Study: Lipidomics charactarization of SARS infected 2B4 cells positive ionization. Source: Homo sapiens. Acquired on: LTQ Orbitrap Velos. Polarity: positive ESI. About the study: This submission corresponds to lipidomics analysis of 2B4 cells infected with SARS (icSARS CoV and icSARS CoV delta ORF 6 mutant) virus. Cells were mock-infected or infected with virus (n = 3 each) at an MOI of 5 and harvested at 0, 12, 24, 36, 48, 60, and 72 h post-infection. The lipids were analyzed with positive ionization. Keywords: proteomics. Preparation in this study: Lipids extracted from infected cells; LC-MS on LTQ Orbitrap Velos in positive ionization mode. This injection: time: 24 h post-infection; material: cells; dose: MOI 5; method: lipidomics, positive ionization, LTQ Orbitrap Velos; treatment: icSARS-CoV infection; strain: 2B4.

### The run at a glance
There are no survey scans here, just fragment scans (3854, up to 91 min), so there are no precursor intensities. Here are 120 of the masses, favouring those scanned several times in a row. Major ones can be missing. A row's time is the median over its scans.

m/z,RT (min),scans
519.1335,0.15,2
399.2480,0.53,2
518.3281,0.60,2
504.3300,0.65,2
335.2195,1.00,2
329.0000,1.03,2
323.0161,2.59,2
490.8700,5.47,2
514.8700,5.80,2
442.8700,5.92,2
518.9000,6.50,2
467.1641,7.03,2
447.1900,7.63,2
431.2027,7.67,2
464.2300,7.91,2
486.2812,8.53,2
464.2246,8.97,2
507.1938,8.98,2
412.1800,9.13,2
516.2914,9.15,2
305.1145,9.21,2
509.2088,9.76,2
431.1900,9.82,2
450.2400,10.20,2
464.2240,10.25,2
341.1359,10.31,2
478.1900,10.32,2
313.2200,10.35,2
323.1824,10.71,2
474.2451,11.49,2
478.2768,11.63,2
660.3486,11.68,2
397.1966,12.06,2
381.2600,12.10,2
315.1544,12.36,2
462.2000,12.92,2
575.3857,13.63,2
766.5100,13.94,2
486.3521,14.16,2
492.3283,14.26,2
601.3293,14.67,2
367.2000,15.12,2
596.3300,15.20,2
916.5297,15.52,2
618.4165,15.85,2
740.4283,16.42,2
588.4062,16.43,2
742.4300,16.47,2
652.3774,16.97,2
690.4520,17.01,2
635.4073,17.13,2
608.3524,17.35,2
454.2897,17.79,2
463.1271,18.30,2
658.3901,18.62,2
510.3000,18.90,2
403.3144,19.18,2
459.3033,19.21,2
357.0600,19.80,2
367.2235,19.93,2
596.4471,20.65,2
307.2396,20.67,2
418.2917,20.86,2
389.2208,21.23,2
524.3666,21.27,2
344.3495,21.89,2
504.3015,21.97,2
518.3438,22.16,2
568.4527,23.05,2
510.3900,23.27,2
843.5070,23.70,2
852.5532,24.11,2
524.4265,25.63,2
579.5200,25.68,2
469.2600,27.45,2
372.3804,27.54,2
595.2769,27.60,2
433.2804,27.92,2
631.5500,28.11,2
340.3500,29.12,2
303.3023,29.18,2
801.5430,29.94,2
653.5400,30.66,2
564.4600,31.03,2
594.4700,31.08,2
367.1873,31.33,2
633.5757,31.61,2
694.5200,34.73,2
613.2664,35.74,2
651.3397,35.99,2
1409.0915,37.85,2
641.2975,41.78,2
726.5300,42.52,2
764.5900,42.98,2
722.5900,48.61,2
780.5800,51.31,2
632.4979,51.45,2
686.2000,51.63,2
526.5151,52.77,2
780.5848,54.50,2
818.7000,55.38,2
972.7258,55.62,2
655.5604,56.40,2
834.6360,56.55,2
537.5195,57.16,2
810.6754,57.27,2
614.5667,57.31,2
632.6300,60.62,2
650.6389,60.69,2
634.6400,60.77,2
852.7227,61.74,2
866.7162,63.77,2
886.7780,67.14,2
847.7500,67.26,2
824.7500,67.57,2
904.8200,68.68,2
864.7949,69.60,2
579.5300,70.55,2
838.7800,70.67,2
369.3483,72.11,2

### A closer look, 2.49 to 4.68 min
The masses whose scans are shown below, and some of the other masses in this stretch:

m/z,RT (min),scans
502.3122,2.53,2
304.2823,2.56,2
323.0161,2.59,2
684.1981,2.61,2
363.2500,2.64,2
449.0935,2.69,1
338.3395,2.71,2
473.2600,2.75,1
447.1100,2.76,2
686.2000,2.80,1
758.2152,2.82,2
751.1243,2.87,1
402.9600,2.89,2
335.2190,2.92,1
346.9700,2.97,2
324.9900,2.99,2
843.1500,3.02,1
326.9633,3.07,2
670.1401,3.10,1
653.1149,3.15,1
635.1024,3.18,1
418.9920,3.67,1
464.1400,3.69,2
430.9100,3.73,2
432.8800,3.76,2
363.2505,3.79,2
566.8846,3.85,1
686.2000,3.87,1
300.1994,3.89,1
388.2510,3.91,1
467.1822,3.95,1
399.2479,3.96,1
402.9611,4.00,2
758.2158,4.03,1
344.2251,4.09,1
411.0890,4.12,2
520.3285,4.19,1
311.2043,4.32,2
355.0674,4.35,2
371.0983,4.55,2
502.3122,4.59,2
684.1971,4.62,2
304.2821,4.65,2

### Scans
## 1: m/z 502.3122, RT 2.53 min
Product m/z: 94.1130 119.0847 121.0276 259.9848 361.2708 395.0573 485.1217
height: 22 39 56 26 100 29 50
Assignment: Best ion formula, uncertain: C29H44NO6+. This scan alone may not settle the call. Confidence 0.69.
Peak assignments: 119.0847 C9H11+; 121.0276 C7H5O2+; 361.2708 C23H37O3+

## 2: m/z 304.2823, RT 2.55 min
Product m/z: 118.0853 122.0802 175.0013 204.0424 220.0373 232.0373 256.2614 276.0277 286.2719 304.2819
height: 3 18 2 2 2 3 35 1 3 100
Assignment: [M+H]+ of C17H37NO3; a weak lead is N,N-bis(2-hydroxyethyl)tridecan-1-amine oxide, CCCCCCCCCCCCC[N+]([O-])(CCO)CCO or something close to it. Confidence 0.66. Likely class: Organonitrogen compounds.
Peak assignments: 118.0853 C5H12NO2+; 122.0802 C4H12NO3+; 256.2614 C16H34NO+; 286.2719 C17H36NO2+; 304.2819 C17H38NO3+ precursor

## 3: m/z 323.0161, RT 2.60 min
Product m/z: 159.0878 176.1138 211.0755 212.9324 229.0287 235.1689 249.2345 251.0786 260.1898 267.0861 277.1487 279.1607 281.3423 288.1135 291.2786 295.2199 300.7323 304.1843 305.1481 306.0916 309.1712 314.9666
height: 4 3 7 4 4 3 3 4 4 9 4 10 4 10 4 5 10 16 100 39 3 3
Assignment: Best ion formula, uncertain: C9H13N2O7P2+. This scan alone may not settle the call. Some main peaks are unassigned, so the spectrum may be mixed.

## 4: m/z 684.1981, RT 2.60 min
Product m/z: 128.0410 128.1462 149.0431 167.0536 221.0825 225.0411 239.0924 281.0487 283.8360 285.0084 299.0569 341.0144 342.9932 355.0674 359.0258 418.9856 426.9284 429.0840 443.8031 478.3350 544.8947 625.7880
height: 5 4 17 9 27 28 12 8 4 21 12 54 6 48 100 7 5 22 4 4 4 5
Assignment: Likely siloxane background ion. Confidence 0.95.

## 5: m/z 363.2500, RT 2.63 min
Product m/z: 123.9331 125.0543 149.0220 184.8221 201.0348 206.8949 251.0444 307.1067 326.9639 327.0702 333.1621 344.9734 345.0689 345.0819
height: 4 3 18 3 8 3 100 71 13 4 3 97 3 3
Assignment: Best ion formula, uncertain: C22H35O4+. Some main peaks are unassigned, so the spectrum may be mixed.

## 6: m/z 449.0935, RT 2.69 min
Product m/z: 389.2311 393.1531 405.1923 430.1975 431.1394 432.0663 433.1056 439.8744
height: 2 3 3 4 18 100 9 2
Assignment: Losses from the precursor: NH3 to 432.0663. Tentative formulas, best first: C23H17N2O8+ 0.53; C23H22BrN4O+ 0.16; C27H17N2O3S+ 0.13.

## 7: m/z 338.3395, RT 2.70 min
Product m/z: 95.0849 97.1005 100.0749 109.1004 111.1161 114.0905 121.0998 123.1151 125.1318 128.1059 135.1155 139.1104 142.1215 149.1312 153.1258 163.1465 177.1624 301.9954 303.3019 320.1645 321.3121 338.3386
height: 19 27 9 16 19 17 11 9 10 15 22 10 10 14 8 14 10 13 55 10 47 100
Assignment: Likely formula C22H43NO ([M+H]+, ion C22H44NO+). Confidence 0.96. Likely class: Fatty Acyls.
Peak assignments: 95.0849 C7H11+; 97.1005 C7H13+; 100.0749 C5H10NO+; 109.1004 C8H13+; 111.1161 C8H15+; 114.0905 C6H12NO+; 121.0998 C9H13+; 123.1151 C9H15+; 125.1318 C9H17+; 128.1059 C7H14NO+; 135.1155 C10H15+; 139.1104 C9H15O+; 142.1215 C8H16NO+; 149.1312 C11H17+; 153.1258 C10H17O+; 163.1465 C12H19+; 177.1624 C13H21+; 303.3019 C22H39+; 321.3121 C22H41O+; 338.3386 C22H44NO+ precursor

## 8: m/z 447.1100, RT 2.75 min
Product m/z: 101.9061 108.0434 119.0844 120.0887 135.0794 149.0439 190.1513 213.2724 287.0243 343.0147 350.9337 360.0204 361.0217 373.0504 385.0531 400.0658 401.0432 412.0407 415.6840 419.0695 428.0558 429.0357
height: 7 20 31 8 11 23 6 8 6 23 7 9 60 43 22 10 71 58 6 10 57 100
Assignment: By mass alone: 135.0794 C9H11O+, 119.0844 C9H11+, 108.0434 C6H6NO+.

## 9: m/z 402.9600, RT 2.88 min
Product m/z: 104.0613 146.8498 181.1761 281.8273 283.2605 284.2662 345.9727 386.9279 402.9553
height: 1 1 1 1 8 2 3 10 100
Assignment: Likely inorganic or metal-containing ion. This scan alone may not settle the call. Confidence 0.78.

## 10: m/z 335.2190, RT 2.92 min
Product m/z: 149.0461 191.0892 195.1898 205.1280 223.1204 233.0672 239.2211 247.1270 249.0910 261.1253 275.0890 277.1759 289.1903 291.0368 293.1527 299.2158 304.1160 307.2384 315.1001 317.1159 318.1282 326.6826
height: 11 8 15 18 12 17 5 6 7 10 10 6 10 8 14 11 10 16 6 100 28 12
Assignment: Ion formula C20H31O4+; adduct and structure open. This scan alone may not settle the call. Some main peaks are unassigned, so the spectrum may be mixed.

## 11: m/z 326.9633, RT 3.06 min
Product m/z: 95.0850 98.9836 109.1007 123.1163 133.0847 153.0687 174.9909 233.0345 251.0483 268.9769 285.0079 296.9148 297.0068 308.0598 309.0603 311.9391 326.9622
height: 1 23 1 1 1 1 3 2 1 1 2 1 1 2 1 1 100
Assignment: Not annotated.

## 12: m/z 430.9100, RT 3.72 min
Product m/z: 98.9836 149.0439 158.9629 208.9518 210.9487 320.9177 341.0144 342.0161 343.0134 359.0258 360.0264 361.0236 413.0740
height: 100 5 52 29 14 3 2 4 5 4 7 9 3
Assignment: Likely salt cluster ion. Confidence 0.62.

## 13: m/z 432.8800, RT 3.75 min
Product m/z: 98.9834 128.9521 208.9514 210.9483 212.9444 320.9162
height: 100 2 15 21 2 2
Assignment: Likely inorganic or metal-containing ion. Confidence 0.80.

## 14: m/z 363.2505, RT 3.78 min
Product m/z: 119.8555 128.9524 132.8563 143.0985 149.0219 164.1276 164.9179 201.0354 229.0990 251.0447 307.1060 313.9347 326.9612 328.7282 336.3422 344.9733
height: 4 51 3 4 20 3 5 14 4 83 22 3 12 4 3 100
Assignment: Best ion formula, uncertain: C22H35O4+. Some main peaks are unassigned, so the spectrum may be mixed.

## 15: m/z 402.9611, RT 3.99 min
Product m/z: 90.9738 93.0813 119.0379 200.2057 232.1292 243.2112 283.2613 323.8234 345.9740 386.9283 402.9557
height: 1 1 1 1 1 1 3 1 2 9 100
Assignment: Likely inorganic or metal-containing ion. Confidence 0.80.

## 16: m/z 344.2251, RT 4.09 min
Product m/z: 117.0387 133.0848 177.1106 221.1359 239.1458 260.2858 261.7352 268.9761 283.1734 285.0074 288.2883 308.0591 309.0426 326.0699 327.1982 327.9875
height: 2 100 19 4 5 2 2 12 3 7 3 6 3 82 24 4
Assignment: heptaethylene glycol, OCCOCCOCCOCCOCCOCCOCCO; C14H30O8, [M+NH4]+. No standard was run. Confidence 0.92. Likely class: Organooxygen compounds. This scan alone may not settle the call.
Ranked candidates for C14H30O8 [M+NH4]+: heptaethylene glycol, OCCOCCOCCOCCOCCOCCOCCO 0.92; none of these 0.08
Peak assignments: 133.0848 C6H13O3+; 177.1106 C8H17O4+; 327.1982 C14H31O8+

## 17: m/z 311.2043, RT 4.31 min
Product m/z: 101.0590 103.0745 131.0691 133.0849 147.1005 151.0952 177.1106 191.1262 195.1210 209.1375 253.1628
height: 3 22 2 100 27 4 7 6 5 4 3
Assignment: Likely formula C14H30O7 ([M+H]+, ion C14H31O7+). Confidence 0.89. Likely class: Organooxygen compounds.
Ranked candidates for C14H30O7 [M+H]+: COCCOCCOCCOCCOCCOCCOC 0.24; OCCCOCCOCCOCCOCCOCCCO 0.06; CC(O)COC(C)COCCOCCOCCOCCO (in silico) 0.03; CC(O)COCCOCCOCCOCCOCC(C)O (in silico) 0.03; none of these 0.64
Peak assignments: 103.0745 C5H11O2+; 133.0849 C6H13O3+; 147.1005 C7H15O3+; 151.0952 C6H15O4+; 177.1106 C8H17O4+; 191.1262 C9H19O4+; 195.1210 C8H19O5+

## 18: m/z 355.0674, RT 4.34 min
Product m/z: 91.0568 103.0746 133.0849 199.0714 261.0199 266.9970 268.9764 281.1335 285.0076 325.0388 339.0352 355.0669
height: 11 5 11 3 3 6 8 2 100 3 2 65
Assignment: Likely siloxane background ion. Confidence 0.95.

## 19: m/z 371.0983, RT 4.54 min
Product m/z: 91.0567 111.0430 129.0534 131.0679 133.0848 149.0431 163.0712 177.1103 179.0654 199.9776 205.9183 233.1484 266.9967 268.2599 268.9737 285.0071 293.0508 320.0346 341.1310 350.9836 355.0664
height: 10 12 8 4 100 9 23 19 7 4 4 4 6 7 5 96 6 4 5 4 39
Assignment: Likely siloxane background ion. Confidence 0.95.

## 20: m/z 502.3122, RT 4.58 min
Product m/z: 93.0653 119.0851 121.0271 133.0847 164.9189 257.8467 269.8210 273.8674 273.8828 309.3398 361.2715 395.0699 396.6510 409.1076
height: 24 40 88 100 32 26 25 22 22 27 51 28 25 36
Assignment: Best ion formula, uncertain: C29H44NO6+. Confidence 0.72.
Peak assignments: 119.0851 C9H11+; 121.0271 C7H5O2+; 361.2715 C23H37O3+

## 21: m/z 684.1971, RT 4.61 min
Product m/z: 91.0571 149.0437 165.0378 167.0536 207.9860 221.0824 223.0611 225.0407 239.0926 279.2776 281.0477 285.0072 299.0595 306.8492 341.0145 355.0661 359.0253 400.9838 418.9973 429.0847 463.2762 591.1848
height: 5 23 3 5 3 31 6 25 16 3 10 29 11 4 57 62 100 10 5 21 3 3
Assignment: Likely siloxane background ion. Confidence 0.95.

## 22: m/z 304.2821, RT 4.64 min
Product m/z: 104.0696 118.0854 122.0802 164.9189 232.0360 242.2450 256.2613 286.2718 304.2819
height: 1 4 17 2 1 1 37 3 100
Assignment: [M+H]+ of C17H37NO3; a weak lead is N,N-bis(2-hydroxyethyl)tridecan-1-amine oxide, CCCCCCCCCCCCC[N+]([O-])(CCO)CCO or something close to it. Confidence 0.52. Likely class: Organonitrogen compounds.
Ranked candidates for C17H37NO3 [M+H]+: N,N-bis(2-hydroxyethyl)tridecan-1-amine oxide, CCCCCCCCCCCCC[N+]([O-])(CCO)CCO 0.39; none of these 0.61
Peak assignments: 118.0854 C5H12NO2+; 122.0802 C4H12NO3+; 256.2613 C16H34NO+; 286.2718 C17H36NO2+; 304.2819 C17H38NO3+ precursor

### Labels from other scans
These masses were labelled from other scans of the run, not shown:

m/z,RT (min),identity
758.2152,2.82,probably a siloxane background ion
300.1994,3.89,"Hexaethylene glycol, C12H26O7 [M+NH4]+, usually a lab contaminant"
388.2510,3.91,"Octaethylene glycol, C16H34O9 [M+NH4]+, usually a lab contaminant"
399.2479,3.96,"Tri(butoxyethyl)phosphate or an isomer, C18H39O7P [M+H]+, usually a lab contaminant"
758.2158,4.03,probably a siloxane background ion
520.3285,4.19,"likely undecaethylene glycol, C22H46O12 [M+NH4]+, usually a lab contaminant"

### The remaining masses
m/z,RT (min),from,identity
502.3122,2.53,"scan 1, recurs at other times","tentatively C29H44NO6+ (perhaps background, or a peak's tail)"
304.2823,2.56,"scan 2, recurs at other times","tentatively N,N-bis(2-hydroxyethyl)tridecan-1-amine oxide or an isomer, C17H37NO3 [M+H]+, usually a lab contaminant (perhaps background, or a peak's tail)"
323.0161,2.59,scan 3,tentatively C9H13N2O7P2+ (the spectrum may be mixed)
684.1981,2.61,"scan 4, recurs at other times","probably a siloxane background ion (perhaps background, or a peak's tail)"
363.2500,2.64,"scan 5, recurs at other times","tentatively C22H35O4+ (the spectrum may be mixed) (perhaps background, or a peak's tail)"
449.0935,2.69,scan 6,not assigned
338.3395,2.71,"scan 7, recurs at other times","probably C22H43NO [M+H]+ (perhaps background, or a peak's tail)"
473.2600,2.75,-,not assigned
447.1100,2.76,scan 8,not assigned
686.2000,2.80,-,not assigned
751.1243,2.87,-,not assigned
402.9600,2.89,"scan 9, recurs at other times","probably an inorganic or metal-containing ion (perhaps background, or a peak's tail)"
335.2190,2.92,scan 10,probably C20H31O4+ (the spectrum may be mixed)
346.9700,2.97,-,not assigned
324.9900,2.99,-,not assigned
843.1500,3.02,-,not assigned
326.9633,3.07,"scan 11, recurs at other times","not assigned (perhaps background, or a peak's tail)"
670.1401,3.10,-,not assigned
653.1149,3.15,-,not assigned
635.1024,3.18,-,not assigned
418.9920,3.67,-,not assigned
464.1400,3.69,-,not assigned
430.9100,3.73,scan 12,probably a salt cluster ion
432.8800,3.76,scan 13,probably an inorganic or metal-containing ion
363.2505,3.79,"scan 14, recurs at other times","tentatively C22H35O4+ (the spectrum may be mixed) (perhaps background, or a peak's tail)"
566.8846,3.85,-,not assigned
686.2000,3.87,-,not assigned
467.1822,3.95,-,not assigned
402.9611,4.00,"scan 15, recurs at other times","probably an inorganic or metal-containing ion (perhaps background, or a peak's tail)"
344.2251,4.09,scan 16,"likely heptaethylene glycol, C14H30O8 [M+NH4]+, usually a lab contaminant"
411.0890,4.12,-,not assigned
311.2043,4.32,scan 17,probably C14H30O7 [M+H]+
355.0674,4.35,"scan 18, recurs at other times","probably a siloxane background ion (perhaps background, or a peak's tail)"
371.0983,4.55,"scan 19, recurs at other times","probably a siloxane background ion (perhaps background, or a peak's tail)"
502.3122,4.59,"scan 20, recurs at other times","tentatively C29H44NO6+ (perhaps background, or a peak's tail)"
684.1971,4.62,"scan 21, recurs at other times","probably a siloxane background ion (perhaps background, or a peak's tail)"
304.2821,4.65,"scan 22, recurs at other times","tentatively N,N-bis(2-hydroxyethyl)tridecan-1-amine oxide or an isomer, C17H37NO3 [M+H]+, usually a lab contaminant (perhaps background, or a peak's tail)"